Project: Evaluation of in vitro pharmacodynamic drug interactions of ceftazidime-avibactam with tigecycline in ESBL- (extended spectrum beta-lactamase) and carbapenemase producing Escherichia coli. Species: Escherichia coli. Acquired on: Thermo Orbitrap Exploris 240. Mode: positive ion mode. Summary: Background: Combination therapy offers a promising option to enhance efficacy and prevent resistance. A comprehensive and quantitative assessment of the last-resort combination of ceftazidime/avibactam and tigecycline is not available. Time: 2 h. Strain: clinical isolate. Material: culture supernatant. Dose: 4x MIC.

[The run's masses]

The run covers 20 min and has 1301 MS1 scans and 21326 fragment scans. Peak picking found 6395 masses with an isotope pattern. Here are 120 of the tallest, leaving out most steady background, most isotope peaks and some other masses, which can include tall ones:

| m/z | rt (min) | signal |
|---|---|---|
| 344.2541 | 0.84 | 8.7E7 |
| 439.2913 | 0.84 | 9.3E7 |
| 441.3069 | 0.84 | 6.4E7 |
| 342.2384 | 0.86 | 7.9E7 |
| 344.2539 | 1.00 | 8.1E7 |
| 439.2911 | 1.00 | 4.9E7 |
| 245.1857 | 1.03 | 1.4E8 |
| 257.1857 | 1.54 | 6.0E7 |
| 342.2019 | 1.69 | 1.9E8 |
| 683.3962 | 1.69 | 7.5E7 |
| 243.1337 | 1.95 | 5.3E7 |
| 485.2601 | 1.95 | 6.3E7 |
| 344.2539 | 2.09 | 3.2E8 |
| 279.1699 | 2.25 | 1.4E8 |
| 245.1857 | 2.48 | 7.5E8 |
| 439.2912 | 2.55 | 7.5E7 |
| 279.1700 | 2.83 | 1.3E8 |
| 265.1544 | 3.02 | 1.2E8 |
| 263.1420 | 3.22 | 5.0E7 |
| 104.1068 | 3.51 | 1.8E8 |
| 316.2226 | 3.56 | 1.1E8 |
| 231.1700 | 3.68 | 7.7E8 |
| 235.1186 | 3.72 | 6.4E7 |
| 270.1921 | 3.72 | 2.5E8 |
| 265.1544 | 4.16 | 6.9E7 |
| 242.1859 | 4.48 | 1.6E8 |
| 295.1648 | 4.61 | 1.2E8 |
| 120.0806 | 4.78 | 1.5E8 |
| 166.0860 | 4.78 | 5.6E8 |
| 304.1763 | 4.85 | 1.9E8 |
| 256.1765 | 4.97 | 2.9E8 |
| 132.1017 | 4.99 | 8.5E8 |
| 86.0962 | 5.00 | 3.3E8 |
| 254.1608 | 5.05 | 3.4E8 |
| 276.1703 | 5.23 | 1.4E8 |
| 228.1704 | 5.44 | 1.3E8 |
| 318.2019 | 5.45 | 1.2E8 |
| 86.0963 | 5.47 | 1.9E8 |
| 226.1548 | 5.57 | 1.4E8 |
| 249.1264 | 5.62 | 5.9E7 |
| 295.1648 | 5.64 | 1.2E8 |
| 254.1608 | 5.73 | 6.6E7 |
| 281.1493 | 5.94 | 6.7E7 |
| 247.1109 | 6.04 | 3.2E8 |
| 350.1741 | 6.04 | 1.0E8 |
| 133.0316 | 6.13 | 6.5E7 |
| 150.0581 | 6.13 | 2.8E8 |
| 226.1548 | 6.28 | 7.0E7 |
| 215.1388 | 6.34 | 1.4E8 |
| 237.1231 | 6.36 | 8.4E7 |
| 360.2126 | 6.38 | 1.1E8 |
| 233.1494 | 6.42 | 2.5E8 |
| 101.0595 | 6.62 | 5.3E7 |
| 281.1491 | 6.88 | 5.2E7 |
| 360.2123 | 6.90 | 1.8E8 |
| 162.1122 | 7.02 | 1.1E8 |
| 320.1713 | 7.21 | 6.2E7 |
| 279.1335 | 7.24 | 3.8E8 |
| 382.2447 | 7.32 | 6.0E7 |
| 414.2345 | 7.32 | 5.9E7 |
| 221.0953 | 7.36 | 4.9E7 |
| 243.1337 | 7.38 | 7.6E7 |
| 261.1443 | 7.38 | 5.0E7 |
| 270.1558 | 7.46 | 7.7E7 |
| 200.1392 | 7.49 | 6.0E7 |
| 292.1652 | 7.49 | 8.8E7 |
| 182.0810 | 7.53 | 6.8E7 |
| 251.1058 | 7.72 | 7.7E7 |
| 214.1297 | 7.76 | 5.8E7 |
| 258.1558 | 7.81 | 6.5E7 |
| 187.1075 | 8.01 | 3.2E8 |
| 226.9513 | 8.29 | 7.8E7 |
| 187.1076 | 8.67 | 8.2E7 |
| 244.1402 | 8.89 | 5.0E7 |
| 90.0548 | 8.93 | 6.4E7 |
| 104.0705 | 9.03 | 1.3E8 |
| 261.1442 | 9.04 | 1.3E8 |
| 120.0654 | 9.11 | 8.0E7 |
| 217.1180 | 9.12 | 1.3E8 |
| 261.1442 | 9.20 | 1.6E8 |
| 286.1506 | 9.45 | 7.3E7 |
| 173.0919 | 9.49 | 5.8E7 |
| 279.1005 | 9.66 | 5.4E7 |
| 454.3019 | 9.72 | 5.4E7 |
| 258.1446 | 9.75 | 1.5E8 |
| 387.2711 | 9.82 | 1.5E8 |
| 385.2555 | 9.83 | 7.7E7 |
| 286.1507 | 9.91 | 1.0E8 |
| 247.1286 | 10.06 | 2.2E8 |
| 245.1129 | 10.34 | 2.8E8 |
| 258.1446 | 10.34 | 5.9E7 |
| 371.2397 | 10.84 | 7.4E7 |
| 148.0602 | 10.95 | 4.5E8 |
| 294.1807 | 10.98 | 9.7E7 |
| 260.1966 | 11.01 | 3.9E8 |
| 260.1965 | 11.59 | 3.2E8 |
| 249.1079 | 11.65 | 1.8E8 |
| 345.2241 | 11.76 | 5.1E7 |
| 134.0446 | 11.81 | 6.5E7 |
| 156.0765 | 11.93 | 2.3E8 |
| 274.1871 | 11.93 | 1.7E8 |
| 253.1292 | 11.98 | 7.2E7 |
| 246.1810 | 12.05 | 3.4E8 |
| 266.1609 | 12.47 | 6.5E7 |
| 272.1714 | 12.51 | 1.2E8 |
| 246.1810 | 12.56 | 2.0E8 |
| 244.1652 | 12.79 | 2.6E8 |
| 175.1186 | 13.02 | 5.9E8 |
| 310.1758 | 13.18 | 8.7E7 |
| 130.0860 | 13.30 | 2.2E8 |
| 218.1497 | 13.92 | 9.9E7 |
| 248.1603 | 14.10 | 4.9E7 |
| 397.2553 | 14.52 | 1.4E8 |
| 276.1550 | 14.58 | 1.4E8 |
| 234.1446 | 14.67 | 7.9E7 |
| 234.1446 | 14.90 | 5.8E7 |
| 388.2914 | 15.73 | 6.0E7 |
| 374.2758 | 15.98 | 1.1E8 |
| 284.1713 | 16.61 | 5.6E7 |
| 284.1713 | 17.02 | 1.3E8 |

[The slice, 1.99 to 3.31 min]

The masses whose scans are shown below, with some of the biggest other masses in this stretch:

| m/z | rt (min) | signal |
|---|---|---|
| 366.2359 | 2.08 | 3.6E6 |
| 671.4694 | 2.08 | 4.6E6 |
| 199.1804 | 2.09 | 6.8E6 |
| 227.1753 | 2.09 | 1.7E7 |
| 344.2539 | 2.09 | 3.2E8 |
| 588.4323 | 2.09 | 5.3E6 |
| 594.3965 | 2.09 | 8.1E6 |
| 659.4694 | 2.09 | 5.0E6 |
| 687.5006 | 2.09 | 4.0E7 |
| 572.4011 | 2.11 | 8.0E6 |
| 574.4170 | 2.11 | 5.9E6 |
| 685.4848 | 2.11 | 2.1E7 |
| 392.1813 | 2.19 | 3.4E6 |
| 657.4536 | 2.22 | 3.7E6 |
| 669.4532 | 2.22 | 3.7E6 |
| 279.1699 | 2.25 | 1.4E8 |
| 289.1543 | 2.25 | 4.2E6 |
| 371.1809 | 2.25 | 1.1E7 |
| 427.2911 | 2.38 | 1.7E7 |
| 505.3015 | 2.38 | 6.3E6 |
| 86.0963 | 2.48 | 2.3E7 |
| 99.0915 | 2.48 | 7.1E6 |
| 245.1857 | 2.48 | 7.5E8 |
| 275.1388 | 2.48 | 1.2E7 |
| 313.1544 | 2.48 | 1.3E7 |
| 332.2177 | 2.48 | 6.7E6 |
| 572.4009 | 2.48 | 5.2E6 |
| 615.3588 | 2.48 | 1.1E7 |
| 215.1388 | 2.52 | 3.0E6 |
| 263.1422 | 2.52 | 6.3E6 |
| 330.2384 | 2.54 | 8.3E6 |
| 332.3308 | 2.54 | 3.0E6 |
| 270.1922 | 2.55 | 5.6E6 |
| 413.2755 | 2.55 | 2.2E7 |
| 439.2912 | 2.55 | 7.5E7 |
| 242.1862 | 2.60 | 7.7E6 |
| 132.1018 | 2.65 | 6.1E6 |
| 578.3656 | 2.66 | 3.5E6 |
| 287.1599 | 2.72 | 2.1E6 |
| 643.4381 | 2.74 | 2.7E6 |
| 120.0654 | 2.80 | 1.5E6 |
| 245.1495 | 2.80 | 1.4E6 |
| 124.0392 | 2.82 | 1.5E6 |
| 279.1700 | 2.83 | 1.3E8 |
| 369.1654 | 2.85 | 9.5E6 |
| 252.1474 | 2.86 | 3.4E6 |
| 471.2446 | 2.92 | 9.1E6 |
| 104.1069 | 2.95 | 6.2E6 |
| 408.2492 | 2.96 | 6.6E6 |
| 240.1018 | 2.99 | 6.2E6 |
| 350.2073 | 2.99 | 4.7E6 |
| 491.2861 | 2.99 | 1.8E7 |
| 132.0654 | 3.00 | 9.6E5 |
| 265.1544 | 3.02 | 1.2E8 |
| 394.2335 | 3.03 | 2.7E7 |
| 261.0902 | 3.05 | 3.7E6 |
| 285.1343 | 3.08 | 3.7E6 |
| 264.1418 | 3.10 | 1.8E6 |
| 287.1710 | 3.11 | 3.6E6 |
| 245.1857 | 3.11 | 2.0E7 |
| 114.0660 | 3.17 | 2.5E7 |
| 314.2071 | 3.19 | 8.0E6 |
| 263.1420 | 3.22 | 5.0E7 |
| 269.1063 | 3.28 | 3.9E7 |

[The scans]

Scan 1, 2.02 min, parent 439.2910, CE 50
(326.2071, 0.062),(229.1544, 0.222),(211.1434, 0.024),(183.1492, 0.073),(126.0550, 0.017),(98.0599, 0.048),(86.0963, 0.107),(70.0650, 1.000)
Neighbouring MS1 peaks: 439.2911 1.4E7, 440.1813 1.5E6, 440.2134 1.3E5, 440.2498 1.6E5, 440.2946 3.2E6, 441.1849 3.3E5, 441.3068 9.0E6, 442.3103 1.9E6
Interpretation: Ion C22H39N4O5+, likely [M+H]+ of C22H38N4O5; structure open. Estimated probability 0.99. Class: Polypeptides.
Chance of each structure for C22H38N4O5 [M+H]+: CC(C)CC(N)C(=O)N1CCCC1C(=O)N1CCCC1C(=O)NC(CC(C)C)C(=O)O: 0.04; CCC(C)C(NC(=O)C1CCCN1C(=O)C1CCCN1C(=O)C(N)CC(C)C)C(=O)O (in silico): 0.04; CCC(C)C(N)C(=O)N1CCCC1C(=O)N1CCCC1C(=O)NC(C(=O)O)C(C)CC (in silico): 0.03; CCC(C)C(N)C(=O)N1CCCC1C(=O)N1CCCC1C(=O)NC(CC(C)C)C(=O)O (in silico): 0.03; other: 0.86
Peak assignments: 70.0650 C4H8N+; 86.0963 C5H12N+; 98.0599 C5H8NO+; 183.1492 C10H19N2O+; 229.1544 C11H21N2O3+; 326.2071 C16H28N3O4+ (loss of C6H11NO)

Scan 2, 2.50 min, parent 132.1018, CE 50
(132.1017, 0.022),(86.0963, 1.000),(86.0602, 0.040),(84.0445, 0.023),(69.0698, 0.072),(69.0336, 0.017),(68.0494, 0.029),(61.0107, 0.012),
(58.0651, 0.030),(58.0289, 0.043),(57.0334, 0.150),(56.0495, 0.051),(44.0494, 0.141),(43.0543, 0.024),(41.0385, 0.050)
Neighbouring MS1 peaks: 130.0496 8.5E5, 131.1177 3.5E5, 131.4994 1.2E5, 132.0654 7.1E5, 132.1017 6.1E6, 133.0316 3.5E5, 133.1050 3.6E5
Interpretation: [M+H]+ of C6H13NO2. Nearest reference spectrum Leucine, CC(C)CC(N)C(=O)O; the fit is partial, so an isomer is as likely. Alternative with the same formula: Norleucine (CCCCC(N)C(=O)O). Belongs to Organic acids and derivatives > Carboxylic acids and derivatives.
Peak assignments: 41.0385 C3H5+ (loss of C3H9NO2); 43.0543 C3H7+ (loss of C3H7NO2); 44.0494 C2H6N+ (loss of C4H8O2); 69.0698 C5H9+ (loss of CH5NO2); 86.0963 C5H12N+ (loss of CH2O2); 132.1017 C6H14NO2+ (precursor)

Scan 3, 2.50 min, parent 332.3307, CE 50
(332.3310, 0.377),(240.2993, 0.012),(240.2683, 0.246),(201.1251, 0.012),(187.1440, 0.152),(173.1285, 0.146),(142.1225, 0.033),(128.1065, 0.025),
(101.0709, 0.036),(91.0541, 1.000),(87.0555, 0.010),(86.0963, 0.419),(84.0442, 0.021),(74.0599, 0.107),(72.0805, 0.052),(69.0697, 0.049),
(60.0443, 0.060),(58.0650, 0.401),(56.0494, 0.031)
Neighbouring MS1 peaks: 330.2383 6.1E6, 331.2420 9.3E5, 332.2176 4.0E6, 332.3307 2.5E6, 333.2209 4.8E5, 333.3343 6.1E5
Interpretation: Ion C23H42N+, likely [M]+ of C23H42N; structure open. Estimated probability 0.95.
Chance of each structure for C23H42N [M]+: benzyl-dodecyl-diethylazanium, CCCCCCCCCCCC[N+](CC)(CC)Cc1ccccc1: 0.23; Benzyl-dimethyl-tetradecylammonium, CCCCCCCCCCCCCC[N+](C)(C)Cc1ccccc1: 0.07; other: 0.70
Peak assignments: 58.0650 C3H8N+; 69.0697 C5H9+; 72.0805 C4H10N+; 86.0963 C5H12N+; 91.0541 C7H7+; 240.2683 C16H34N+ (loss of C7H8); 332.3310 C23H42N+ (precursor)

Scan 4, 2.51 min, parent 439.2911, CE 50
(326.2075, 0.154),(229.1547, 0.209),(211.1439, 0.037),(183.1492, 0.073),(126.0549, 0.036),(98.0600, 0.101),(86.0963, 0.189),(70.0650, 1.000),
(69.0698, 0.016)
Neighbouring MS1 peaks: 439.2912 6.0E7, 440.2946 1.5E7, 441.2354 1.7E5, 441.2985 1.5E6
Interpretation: Ion C22H39N4O5+, likely [M+H]+ of C22H38N4O5; structure open. Estimated probability 1.00. Class: Polypeptides.
Chance of each structure for C22H38N4O5 [M+H]+: CC(C)CC(N)C(=O)N1CCCC1C(=O)N1CCCC1C(=O)NC(CC(C)C)C(=O)O: 0.04; CCC(C)C(NC(=O)C1CCCN1C(=O)C1CCCN1C(=O)C(N)CC(C)C)C(=O)O (in silico): 0.04; CCC(C)C(N)C(=O)N1CCCC1C(=O)N1CCCC1C(=O)NC(C(=O)O)C(C)CC (in silico): 0.03; CCC(C)C(N)C(=O)N1CCCC1C(=O)N1CCCC1C(=O)NC(CC(C)C)C(=O)O (in silico): 0.03; other: 0.86
Peak assignments: 70.0650 C4H8N+; 86.0963 C5H12N+; 98.0600 C5H8NO+; 183.1492 C10H19N2O+; 229.1547 C11H21N2O3+; 326.2075 C16H28N3O4+ (loss of C6H11NO)

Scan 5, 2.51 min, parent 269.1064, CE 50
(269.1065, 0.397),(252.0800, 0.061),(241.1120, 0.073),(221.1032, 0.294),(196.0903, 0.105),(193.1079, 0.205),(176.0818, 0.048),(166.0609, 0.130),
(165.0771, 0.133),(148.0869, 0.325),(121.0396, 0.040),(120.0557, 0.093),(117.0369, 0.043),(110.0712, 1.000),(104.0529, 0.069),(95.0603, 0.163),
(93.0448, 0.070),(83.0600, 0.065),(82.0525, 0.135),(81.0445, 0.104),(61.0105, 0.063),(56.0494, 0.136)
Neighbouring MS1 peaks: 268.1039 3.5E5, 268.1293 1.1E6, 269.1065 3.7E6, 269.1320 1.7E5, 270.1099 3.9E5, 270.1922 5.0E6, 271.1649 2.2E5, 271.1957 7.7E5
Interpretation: Ion C11H17N4O2S+, likely [M+H]+ of C11H16N4O2S; structure open. Estimated probability 0.97. Class: Carboxylic acids and derivatives.
Chance of each structure for C11H16N4O2S [M+H]+: CSCCC1NC(=O)C(Cc2cnc[nH]2)NC1=O (in silico): 0.17; other: 0.83
Peak assignments: 56.0494 C3H6N+; 61.0105 C2H5S+; 81.0445 C4H5N2+ (loss of C7H12N2O2S); 83.0600 C4H7N2+ (loss of C7H10N2O2S); 93.0448 C5H5N2+ (loss of C6H12N2O2S); 95.0603 C5H7N2+ (loss of C6H10N2O2S); 104.0529 C4H10NS+ (loss of C7H7N3O2); 110.0712 C5H8N3+ (loss of C6H9NO2S); 117.0369 C5H9OS+ (loss of C6H8N4O); 120.0557 C6H6N3+ (loss of C5H11NO2S); 121.0396 C6H5N2O+ (loss of C5H12N2OS); 148.0869 C8H10N3+ (loss of C3H7NO2S); 165.0771 C7H9N4O+ (loss of C4H8OS); 166.0609 C7H8N3O2+ (loss of C4H9NS); 176.0818 C9H10N3O+ (loss of C2H7NOS); 193.1079 C9H13N4O+ (loss of C2H4OS); 196.0903 C9H14N3S+ (loss of C2H3NO2); 221.1032 C10H13N4O2+ (loss of CH4S); 241.1120 C10H17N4OS+ (loss of CO); 252.0800 C11H14N3O2S+ (loss of NH3); 269.1065 C11H17N4O2S+ (precursor)

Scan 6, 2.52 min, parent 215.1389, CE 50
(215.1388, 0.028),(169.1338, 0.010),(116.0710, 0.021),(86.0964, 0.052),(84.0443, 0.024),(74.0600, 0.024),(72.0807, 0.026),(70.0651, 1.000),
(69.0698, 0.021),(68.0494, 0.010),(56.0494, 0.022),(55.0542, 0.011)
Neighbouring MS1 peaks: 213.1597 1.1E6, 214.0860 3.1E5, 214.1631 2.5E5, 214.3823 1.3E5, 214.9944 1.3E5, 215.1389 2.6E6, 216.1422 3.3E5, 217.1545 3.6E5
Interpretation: H-Pro-Val-OH, C10H18N2O3, [M+H]+, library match (level 2). SMILES CC(C)C(NC(=O)C1CCCN1)C(=O)O. Belongs to Organic acids and derivatives / Carboxylic acids and derivatives.
Peak assignments: 55.0542 C4H7+ (loss of C6H12N2O3); 69.0698 C5H9+ (loss of C5H10N2O3); 70.0651 C4H8N+ pyrrolinium (proline/pyrrolidine immonium); 72.0807 C4H10N+ valine immonium; 74.0600 C3H8NO+ (loss of C7H11NO2); 84.0443 C4H6NO+ (loss of C6H13NO2); 86.0964 C5H12N+ (loss of C5H7NO3); 116.0710 C5H10NO2+ (piece *NC(C(=O)O)C(C)C); 169.1338 C9H17N2O+ (loss of CH2O2); 215.1388 C10H19N2O3+ (precursor)

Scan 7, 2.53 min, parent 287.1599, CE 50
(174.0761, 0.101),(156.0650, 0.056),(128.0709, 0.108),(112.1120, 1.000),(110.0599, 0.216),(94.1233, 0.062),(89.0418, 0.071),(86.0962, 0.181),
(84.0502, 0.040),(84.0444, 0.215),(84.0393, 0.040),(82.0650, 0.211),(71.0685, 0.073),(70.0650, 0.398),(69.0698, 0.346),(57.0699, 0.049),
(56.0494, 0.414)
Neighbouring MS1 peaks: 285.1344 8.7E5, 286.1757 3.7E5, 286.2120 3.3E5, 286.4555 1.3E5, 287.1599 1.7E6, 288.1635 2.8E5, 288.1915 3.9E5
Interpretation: Ion formula C13H23N2O5+; adduct and structure open. Estimated probability 0.92.
Peak assignments: 56.0494 C3H6N+; 57.0699 C4H9+; 69.0698 C5H9+; 70.0650 C4H8N+; 82.0650 C5H8N+; 84.0444 C4H6NO+; 86.0962 C5H12N+; 110.0599 C6H8NO+ (loss of C7H15NO4); 112.1120 C7H14N+ (loss of C6H9NO5); 128.0709 C6H10NO2+ (loss of C7H13NO3); 156.0650 C7H10NO3+ (loss of C6H13NO2); 174.0761 C7H12NO4+ (loss of C6H11NO)

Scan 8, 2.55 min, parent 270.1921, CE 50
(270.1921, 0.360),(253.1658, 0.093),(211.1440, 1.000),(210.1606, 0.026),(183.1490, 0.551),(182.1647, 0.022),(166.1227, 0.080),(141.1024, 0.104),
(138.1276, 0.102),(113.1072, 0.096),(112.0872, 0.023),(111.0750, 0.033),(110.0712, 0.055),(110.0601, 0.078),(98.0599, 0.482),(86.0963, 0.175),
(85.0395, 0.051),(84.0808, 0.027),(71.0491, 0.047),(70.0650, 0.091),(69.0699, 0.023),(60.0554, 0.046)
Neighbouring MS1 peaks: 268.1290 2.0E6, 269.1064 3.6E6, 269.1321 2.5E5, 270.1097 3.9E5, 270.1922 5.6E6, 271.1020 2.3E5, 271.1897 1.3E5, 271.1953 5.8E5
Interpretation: Ion C12H24N5O2+, likely [M+H]+ of C12H23N5O2; structure open. Estimated probability 0.99.
Chance of each structure for C12H23N5O2 [M+H]+: cyclo(L-Leu-Arg), CC(C)CC1NC(=O)C(CCCNC(=N)N)NC1=O: 0.44; CCC(C)C1NC(=O)C(CCCNC(=N)N)NC1=O (in silico): 0.07; other: 0.49
Peak assignments: 70.0650 C4H8N+; 71.0491 C4H7O+ (loss of C8H17N5O); 85.0395 C3H5N2O+ (loss of C9H19N3O); 86.0963 C5H12N+ (loss of C7H12N4O2); 98.0599 C5H8NO+ (loss of C7H16N4O); 110.0601 C6H8NO+ (loss of C6H16N4O); 110.0712 C5H8N3+ (loss of C7H16N2O2); 113.1072 C6H13N2+ (loss of C6H11N3O2); 138.1276 C9H16N+ (loss of C3H8N4O2); 141.1024 C7H13N2O+ (loss of C5H11N3O); 166.1227 C10H16NO+ (loss of C2H8N4O); 183.1490 C10H19N2O+ (loss of C2H5N3O); 211.1440 C11H19N2O2+ (loss of CH5N3); 253.1658 C12H21N4O2+ (loss of NH3); 270.1921 C12H24N5O2+ (precursor)

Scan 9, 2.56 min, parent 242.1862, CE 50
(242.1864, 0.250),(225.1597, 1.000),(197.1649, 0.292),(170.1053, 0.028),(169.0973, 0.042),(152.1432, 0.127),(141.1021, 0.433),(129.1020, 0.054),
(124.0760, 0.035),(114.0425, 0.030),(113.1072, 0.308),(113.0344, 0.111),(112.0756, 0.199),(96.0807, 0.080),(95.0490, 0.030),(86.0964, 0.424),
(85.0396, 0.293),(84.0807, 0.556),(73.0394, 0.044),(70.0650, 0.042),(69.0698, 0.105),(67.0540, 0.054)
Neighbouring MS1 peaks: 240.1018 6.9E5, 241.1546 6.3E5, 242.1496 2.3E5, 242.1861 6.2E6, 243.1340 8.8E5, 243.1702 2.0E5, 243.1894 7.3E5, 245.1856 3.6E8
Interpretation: Ion C12H24N3O2+, likely [M+H]+ of C12H23N3O2; structure open. Estimated probability 0.74.
Chance of each structure for C12H23N3O2 [M+H]+: 3-(4-aminobutyl)-6-(2-methylpropyl)piperazine-2,5-dione, CC(C)CC1NC(=O)C(CCCCN)NC1=O: 0.34; 3-(4-aminobutyl)-6-[(2S)-butan-2-yl]piperazine-2,5-dione, CCC(C)C1NC(=O)C(CCCCN)NC1=O (in silico): 0.12; other: 0.54
Peak assignments: 67.0540 C5H7+ (loss of C7H17N3O2); 69.0698 C5H9+ (loss of C7H15N3O2); 70.0650 C4H8N+ (loss of C8H16N2O2); 73.0394 C2H5N2O+ (loss of C10H19NO); 84.0807 C5H10N+ (loss of C7H14N2O2); 85.0396 C3H5N2O+ (loss of C9H19NO); 86.0964 C5H12N+ (loss of C7H12N2O2); 96.0807 C6H10N+ (loss of C6H14N2O2); 112.0756 C6H10NO+ (loss of C6H14N2O); 113.0344 C4H5N2O2+ (loss of C8H19N); 113.1072 C6H13N2+ (loss of C6H11NO2); 129.1020 C6H13N2O+ (loss of C6H11NO); 141.1021 C7H13N2O+ (loss of C5H11NO); 152.1432 C10H18N+ (loss of C2H6N2O2); 169.0973 C8H13N2O2+ (loss of C4H11N); 197.1649 C11H21N2O+ (loss of CH3NO); 225.1597 C12H21N2O2+ (loss of NH3); 242.1864 C12H24N3O2+ (precursor)

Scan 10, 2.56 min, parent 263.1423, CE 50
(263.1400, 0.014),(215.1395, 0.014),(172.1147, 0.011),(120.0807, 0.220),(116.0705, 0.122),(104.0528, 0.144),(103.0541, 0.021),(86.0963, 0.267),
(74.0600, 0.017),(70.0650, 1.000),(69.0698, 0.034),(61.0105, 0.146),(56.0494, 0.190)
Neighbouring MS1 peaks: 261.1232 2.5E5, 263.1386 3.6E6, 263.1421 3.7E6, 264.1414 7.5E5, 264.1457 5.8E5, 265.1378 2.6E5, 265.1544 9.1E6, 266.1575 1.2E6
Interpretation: Ion formula C11H23N2O3S+; adduct and structure open. Estimated probability 1.00.
Peak assignments: 56.0494 C3H6N+; 61.0105 C2H5S+; 70.0650 C4H8N+ (loss of C7H15NO3S); 86.0963 C5H12N+ (loss of C6H11NO3S); 104.0528 C4H10NS+ (loss of C7H13NO3); 116.0705 C5H10NO2+ (loss of C6H13NOS); 120.0807 C8H10N+; 263.1400 C11H23N2O3S+ (precursor)

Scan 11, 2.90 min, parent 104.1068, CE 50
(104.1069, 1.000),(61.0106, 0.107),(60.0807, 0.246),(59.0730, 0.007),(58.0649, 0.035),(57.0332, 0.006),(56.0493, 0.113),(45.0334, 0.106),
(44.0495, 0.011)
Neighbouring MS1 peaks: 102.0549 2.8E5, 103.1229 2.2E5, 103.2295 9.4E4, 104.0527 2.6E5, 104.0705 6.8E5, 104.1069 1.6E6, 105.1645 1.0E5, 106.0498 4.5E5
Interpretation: [M]+ of C5H14NO, probably Choline, C[N+](C)(C)CCO. Estimated probability 0.89. Class: Organonitrogen compounds.
Chance of each structure for C5H14NO [M]+: Choline, C[N+](C)(C)CCO: 0.89; other: 0.11
Peak assignments: 44.0495 C2H6N+ (loss of C3H8O); 45.0334 C2H5O+ (loss of C3H9N); 56.0493 C3H6N+; 58.0649 C3H8N+ dimethyliminium; 60.0807 C3H10N+ protonated trimethylamine; 104.1069 C5H14NO+ (precursor)

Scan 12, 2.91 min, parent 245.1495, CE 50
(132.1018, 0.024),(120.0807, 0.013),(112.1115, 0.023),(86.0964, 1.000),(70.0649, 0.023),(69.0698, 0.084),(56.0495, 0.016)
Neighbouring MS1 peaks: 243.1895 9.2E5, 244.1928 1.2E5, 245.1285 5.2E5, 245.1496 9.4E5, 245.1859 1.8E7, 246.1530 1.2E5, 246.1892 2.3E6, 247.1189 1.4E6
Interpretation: Ion C11H21N2O4+, likely [M+H]+ of C11H20N2O4; structure open. Estimated probability 0.89. Class: Carboxylic acids and derivatives. The spectrum may be mixed.
Peak assignments: 69.0698 C5H9+ (loss of C6H12N2O4); 86.0964 C5H12N+ (loss of C6H9NO4)

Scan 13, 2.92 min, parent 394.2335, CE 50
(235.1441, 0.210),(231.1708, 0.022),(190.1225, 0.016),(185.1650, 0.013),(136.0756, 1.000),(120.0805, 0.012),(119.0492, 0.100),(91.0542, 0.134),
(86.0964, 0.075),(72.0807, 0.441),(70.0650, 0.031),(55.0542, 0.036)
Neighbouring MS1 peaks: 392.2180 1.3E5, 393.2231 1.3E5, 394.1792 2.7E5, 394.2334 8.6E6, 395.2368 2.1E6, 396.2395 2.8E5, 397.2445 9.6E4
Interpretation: [M+H]+ of C20H31N3O5; a weak lead is Tyr-Val-Leu, CC(C)CC(NC(=O)C(NC(=O)C(N)Cc1ccc(O)cc1)C(C)C)C(=O)O or something close to it. Estimated probability 0.52.
Chance of each structure for C20H31N3O5 [M+H]+: Tyr-Val-Leu, CC(C)CC(NC(=O)C(NC(=O)C(N)Cc1ccc(O)cc1)C(C)C)C(=O)O: 0.25; Tyr-Val-Ile, CCC(C)C(NC(=O)C(NC(=O)C(N)Cc1ccc(O)cc1)C(C)C)C(=O)O: 0.07; other: 0.68
Peak assignments: 72.0807 C4H10N+; 86.0964 C5H12N+; 91.0542 C7H7+; 119.0492 C8H7O+; 136.0756 C8H10NO+; 235.1441 C13H19N2O2+ (loss of C7H13NO3)

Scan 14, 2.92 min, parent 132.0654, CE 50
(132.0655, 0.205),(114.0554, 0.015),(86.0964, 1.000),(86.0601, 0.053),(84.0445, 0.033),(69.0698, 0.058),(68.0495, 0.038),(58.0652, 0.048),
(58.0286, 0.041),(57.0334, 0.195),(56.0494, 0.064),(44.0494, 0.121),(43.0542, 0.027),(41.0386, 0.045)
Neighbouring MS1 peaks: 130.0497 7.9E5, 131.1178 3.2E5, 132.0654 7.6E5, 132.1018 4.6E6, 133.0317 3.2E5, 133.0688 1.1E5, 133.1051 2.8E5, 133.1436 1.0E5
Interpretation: Ion formula C5H10NO3+; adduct and structure open. Some main peaks are unassigned, so the spectrum may be mixed. The spectrum may be mixed.

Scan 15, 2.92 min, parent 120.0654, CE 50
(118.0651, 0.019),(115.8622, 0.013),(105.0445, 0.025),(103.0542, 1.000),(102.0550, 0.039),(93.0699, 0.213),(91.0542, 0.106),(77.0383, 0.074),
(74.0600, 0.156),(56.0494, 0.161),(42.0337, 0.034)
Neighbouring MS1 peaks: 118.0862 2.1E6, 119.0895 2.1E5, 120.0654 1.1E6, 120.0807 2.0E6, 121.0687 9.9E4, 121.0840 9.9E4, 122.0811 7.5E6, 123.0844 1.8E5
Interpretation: Ion formula C4H10NO3+; adduct and structure open. The spectrum may be mixed.

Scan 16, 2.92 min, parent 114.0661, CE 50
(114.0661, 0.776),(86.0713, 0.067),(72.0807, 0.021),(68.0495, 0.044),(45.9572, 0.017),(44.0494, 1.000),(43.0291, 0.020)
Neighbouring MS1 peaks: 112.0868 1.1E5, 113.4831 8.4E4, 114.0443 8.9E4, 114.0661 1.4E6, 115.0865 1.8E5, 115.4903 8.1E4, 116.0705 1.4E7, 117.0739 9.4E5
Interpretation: [M+H]+ of C4H7N3O, probably Creatinine, CN1CC(=O)NC1=N. Estimated probability 0.85. Class: Carboxylic acids and derivatives.
Chance of each structure for C4H7N3O [M+H]+: Creatinine, CN1CC(=O)NC1=N: 0.85; other: 0.15
Peak assignments: 44.0494 C2H6N+ (loss of C2H2N2O); 86.0713 C3H8N3+ (loss of CO); 114.0661 C4H8N3O+ (precursor)

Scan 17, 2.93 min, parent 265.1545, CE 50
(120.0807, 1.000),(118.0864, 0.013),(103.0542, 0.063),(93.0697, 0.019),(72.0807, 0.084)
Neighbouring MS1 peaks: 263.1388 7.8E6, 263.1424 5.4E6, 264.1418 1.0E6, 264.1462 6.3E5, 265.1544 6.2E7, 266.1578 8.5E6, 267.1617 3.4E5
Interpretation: Likely Phenylalanylvaline, CC(C)C(NC(=O)C(N)Cc1ccccc1)C(=O)O or a close isomer (C14H20N2O3, [M+H]+). Estimated probability 0.79. Class: Carboxylic acids and derivatives.
Peak assignments: 72.0807 C4H10N+ (loss of C10H11NO3); 103.0542 C8H7+ (loss of C6H14N2O3); 120.0807 C8H10N+ (loss of C6H11NO3)

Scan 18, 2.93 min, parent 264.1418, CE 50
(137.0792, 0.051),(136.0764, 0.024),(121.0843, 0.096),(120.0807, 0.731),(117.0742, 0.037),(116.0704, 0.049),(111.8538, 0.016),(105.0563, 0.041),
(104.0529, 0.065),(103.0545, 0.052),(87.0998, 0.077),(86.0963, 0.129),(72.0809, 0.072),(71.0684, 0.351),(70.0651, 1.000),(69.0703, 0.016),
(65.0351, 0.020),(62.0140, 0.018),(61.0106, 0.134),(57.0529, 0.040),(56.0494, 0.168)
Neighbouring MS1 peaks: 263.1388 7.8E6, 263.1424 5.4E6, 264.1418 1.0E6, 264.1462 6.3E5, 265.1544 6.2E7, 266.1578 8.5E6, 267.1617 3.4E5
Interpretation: [M+H]+ of C14H18N2O3; a weak lead is Prolylyphenylalanine, O=C(O)C(Cc1ccccc1)NC(=O)C1CCCN1 or something close to it. Estimated probability 0.63. Class: Carboxylic acids and derivatives. The selected precursor is its M+1 isotope peak.

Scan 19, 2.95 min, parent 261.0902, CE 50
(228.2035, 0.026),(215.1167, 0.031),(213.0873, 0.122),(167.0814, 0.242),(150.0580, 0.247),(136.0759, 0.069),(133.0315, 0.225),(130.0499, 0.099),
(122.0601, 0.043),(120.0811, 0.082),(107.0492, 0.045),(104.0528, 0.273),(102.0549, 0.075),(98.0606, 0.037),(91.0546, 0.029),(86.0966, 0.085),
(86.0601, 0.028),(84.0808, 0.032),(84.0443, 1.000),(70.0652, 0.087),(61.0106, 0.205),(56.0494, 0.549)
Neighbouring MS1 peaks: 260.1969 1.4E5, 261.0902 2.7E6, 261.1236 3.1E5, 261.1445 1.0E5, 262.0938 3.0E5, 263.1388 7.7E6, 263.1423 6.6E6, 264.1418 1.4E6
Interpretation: [M+H]+ of C10H16N2O4S; a weak lead is PyroGlu-Met, CSCCC(NC(=O)C1CCC(=O)N1)C(=O)O or something close to it. Estimated probability 0.61. Class: Carboxylic acids and derivatives.
Chance of each structure for C10H16N2O4S [M+H]+: PyroGlu-Met, CSCCC(NC(=O)C1CCC(=O)N1)C(=O)O: 0.24; other: 0.76
Peak assignments: 56.0494 C3H6N+; 61.0106 C2H5S+; 70.0652 C4H8N+ (loss of C6H9NO4S); 84.0443 C4H6NO+ (loss of C6H11NO3S); 86.0966 C5H12N+ (loss of C5H5NO4S); 102.0549 C4H8NO2+ (loss of C6H9NO2S); 104.0528 C4H10NS+ (loss of C6H7NO4); 107.0492 C7H7O+ (loss of C3H10N2O3S); 120.0811 C8H10N+ (loss of C2H7NO4S); 122.0601 C7H8NO+ (loss of C3H9NO3S); 130.0499 C5H8NO3+ (loss of C5H9NOS); 133.0315 C5H9O2S+ (loss of C5H8N2O2); 136.0759 C8H10NO+ (loss of C2H7NO3S); 150.0580 C5H12NO2S+ (loss of C5H5NO2); 167.0814 C8H11N2O2+ (loss of C2H6O2S); 213.0873 C9H13N2O4+ (loss of CH4S)

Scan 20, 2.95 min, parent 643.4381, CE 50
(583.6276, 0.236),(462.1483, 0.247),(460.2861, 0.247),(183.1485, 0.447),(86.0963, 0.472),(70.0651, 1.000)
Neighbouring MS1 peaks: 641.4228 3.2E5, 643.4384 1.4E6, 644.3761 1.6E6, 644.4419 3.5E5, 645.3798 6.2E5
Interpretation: Fragments with one fitting formula: 86.0963 C5H12N+, 70.0651 C4H8N+. Possible markers: 86.0963 (leucine or isoleucine immonium), 70.0651 (proline immonium). Formula: undetermined. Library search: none.

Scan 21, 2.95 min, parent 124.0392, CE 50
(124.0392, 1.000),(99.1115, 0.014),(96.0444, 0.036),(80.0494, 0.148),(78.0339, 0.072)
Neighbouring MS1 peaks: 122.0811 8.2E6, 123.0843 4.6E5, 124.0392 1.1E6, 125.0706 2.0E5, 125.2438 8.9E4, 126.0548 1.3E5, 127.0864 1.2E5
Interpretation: [M+H]+ of C6H5NO2, probably nicotinic acid, O=C(O)c1cccnc1. Estimated probability 0.79.
Chance of each structure for C6H5NO2 [M+H]+: nicotinic acid, O=C(O)c1cccnc1: 0.79; other: 0.21
Peak assignments: 78.0339 C5H4N+ (loss of CH2O2); 80.0494 C5H6N+ (loss of CO2); 96.0444 C5H6NO+ (loss of CO); 124.0392 C6H6NO2+ (precursor)

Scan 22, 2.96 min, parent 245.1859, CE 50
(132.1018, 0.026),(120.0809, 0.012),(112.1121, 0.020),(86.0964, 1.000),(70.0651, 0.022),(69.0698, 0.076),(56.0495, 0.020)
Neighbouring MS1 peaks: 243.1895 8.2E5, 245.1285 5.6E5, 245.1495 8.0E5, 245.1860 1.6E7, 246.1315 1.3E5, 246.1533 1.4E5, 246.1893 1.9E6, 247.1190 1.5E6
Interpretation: Ion C12H25N2O3+, likely [M+H]+ of C12H24N2O3; structure open. Estimated probability 1.00. Class: Carboxylic acids and derivatives.
Chance of each structure for C12H24N2O3 [M+H]+: Isoleucylisoleucine, CCC(C)C(N)C(=O)NC(C(=O)O)C(C)CC: 0.06; Leucylleucine, CC(C)CC(N)C(=O)NC(CC(C)C)C(=O)O: 0.05; H-Leu-Ile-OH, CCC(C)C(NC(=O)C(N)CC(C)C)C(=O)O: 0.05; H-Ile-Leu-OH, CCC(C)C(N)C(=O)NC(CC(C)C)C(=O)O: 0.04; other: 0.80
Peak assignments: 69.0698 C5H9+ (loss of C7H16N2O3); 86.0964 C5H12N+ (loss of C7H13NO3)

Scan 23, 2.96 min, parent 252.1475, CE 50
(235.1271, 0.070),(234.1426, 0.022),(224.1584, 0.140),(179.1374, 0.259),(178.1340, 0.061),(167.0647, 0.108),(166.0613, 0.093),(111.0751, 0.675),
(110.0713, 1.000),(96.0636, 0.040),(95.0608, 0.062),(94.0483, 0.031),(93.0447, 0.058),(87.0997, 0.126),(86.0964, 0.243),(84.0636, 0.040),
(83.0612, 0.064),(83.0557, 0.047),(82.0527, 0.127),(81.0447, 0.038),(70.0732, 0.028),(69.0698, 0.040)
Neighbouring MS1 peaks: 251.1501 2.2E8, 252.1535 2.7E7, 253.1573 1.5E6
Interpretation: Fragments with one fitting formula: 110.0713 C5H8N3+, 93.0447 C5H5N2+, 86.0964 C5H12N+. Possible markers: 110.0713 (histidine immonium), 86.0964 (leucine or isoleucine immonium). Formula: undetermined. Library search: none. The spectrum may be mixed.

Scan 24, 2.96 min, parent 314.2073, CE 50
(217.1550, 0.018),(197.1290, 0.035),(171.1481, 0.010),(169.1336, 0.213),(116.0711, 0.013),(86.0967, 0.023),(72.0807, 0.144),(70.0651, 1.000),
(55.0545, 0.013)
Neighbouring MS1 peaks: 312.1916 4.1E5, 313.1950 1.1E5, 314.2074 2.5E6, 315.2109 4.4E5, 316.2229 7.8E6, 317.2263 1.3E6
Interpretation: [M+H]+ of C15H27N3O4; a weak lead is Pro-Val-Val, CC(C)C(NC(=O)C(NC(=O)C1CCCN1)C(C)C)C(=O)O or something close to it. Estimated probability 0.67.
Peak assignments: 70.0651 C4H8N+; 72.0807 C4H10N+; 169.1336 C9H17N2O+ (loss of C6H11NO3)

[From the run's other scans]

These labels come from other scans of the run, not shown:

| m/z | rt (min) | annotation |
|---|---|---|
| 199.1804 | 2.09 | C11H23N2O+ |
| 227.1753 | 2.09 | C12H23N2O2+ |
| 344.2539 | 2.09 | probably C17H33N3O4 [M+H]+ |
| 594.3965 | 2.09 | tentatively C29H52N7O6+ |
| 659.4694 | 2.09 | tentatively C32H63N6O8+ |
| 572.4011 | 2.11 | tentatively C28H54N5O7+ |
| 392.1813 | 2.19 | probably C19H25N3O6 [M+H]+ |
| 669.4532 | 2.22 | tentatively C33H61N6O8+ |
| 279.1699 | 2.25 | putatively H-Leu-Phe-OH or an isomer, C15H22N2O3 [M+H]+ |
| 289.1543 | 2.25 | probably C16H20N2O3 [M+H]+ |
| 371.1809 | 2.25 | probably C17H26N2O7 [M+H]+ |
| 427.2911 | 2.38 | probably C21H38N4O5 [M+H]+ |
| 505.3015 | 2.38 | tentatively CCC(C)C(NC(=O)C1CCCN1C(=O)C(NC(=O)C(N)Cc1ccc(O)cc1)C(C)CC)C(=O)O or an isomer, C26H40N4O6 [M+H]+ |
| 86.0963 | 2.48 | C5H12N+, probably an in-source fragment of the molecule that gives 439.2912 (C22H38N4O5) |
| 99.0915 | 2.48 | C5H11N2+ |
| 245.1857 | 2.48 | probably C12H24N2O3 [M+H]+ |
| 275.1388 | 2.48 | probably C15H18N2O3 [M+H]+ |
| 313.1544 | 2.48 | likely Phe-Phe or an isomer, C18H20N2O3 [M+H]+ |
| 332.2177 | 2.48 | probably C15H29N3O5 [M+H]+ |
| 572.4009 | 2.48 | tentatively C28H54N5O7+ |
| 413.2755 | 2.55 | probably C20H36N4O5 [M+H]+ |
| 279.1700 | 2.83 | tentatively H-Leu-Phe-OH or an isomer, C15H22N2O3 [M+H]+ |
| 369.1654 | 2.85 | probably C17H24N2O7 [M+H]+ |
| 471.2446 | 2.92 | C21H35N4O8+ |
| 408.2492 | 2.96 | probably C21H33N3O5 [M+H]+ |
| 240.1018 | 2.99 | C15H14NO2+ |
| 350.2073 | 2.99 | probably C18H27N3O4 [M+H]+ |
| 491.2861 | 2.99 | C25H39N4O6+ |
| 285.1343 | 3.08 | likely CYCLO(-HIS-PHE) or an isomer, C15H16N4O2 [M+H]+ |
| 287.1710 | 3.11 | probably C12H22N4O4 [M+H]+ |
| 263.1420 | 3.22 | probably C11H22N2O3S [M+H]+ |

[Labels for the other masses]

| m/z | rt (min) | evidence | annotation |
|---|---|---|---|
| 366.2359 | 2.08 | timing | probably [M+Na]+ of the molecule that gives 344.2539 (C17H33N3O4) |
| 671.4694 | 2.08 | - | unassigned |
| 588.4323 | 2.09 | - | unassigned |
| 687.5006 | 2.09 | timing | probably [2M+H]+ of the molecule that gives 344.2539 (C17H33N3O4) |
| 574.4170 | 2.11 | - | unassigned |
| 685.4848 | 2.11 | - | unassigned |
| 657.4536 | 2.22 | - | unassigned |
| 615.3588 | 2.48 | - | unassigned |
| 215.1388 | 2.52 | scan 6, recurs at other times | putatively H-Pro-Val-OH, C10H18N2O3 [M+H]+ (perhaps background, or a peak's tail) |
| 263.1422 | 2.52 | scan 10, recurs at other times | C11H23N2O3S+ (perhaps background, or a peak's tail) |
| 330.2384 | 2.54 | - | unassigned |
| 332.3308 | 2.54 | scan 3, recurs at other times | probably C23H42N [M]+ (perhaps background, or a peak's tail) |
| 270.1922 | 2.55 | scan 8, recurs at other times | probably C12H23N5O2 [M+H]+ (perhaps background, or a peak's tail) |
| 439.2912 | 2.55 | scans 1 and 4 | probably C22H38N4O5 [M+H]+ |
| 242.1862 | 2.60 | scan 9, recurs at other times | probably C12H23N3O2 [M+H]+ (perhaps background, or a peak's tail) |
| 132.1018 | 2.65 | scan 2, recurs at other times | tentatively Leucine or an isomer, C6H13NO2 [M+H]+ (perhaps background, or a peak's tail) |
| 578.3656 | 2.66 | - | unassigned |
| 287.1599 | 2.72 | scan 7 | C13H23N2O5+ |
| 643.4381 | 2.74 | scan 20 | unassigned |
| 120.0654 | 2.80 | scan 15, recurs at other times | probably C4H10NO3+ (the spectrum may be mixed) (perhaps background, or a peak's tail) |
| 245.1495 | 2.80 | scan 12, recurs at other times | probably C11H20N2O4 [M+H]+ (the spectrum may be mixed) (perhaps background, or a peak's tail) |
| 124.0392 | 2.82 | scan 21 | likely nicotinic acid, C6H5NO2 [M+H]+ |
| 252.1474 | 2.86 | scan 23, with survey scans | probably an isotope peak of 251.1500 |
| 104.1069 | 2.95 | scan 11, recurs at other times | likely Choline, C5H14NO [M]+ (perhaps background, or a peak's tail) |
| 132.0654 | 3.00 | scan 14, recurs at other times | probably C5H10NO3+ (the spectrum may be mixed) (perhaps background, or a peak's tail) |
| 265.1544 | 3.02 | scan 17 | likely Phenylalanylvaline or an isomer, C14H20N2O3 [M+H]+ |
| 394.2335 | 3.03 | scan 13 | tentatively Tyr-Val-Leu or an isomer, C20H31N3O5 [M+H]+ |
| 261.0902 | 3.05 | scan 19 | tentatively PyroGlu-Met or an isomer, C10H16N2O4S [M+H]+ |
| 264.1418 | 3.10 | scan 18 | perhaps an isotope peak of C14H19N2O3+ |
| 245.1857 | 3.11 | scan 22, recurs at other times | probably C12H24N2O3 [M+H]+ (perhaps background, or a peak's tail) |
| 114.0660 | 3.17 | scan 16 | likely Creatinine, C4H7N3O [M+H]+ |
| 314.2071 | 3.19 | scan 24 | tentatively Pro-Val-Val or an isomer, C15H27N3O4 [M+H]+ |
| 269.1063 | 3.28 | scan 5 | probably C11H16N4O2S [M+H]+ |

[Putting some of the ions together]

- At 2.09 min, 3 masses probably come from one molecule, C17H33N3O4: 344.2539 [M+H]+, 366.2359 [M+Na]+ and 687.5006 [2M+H]+.
- At 2.55 min, 2 masses probably come from one molecule, C22H38N4O5: 439.2912 [M+H]+ and 86.0963 fragment.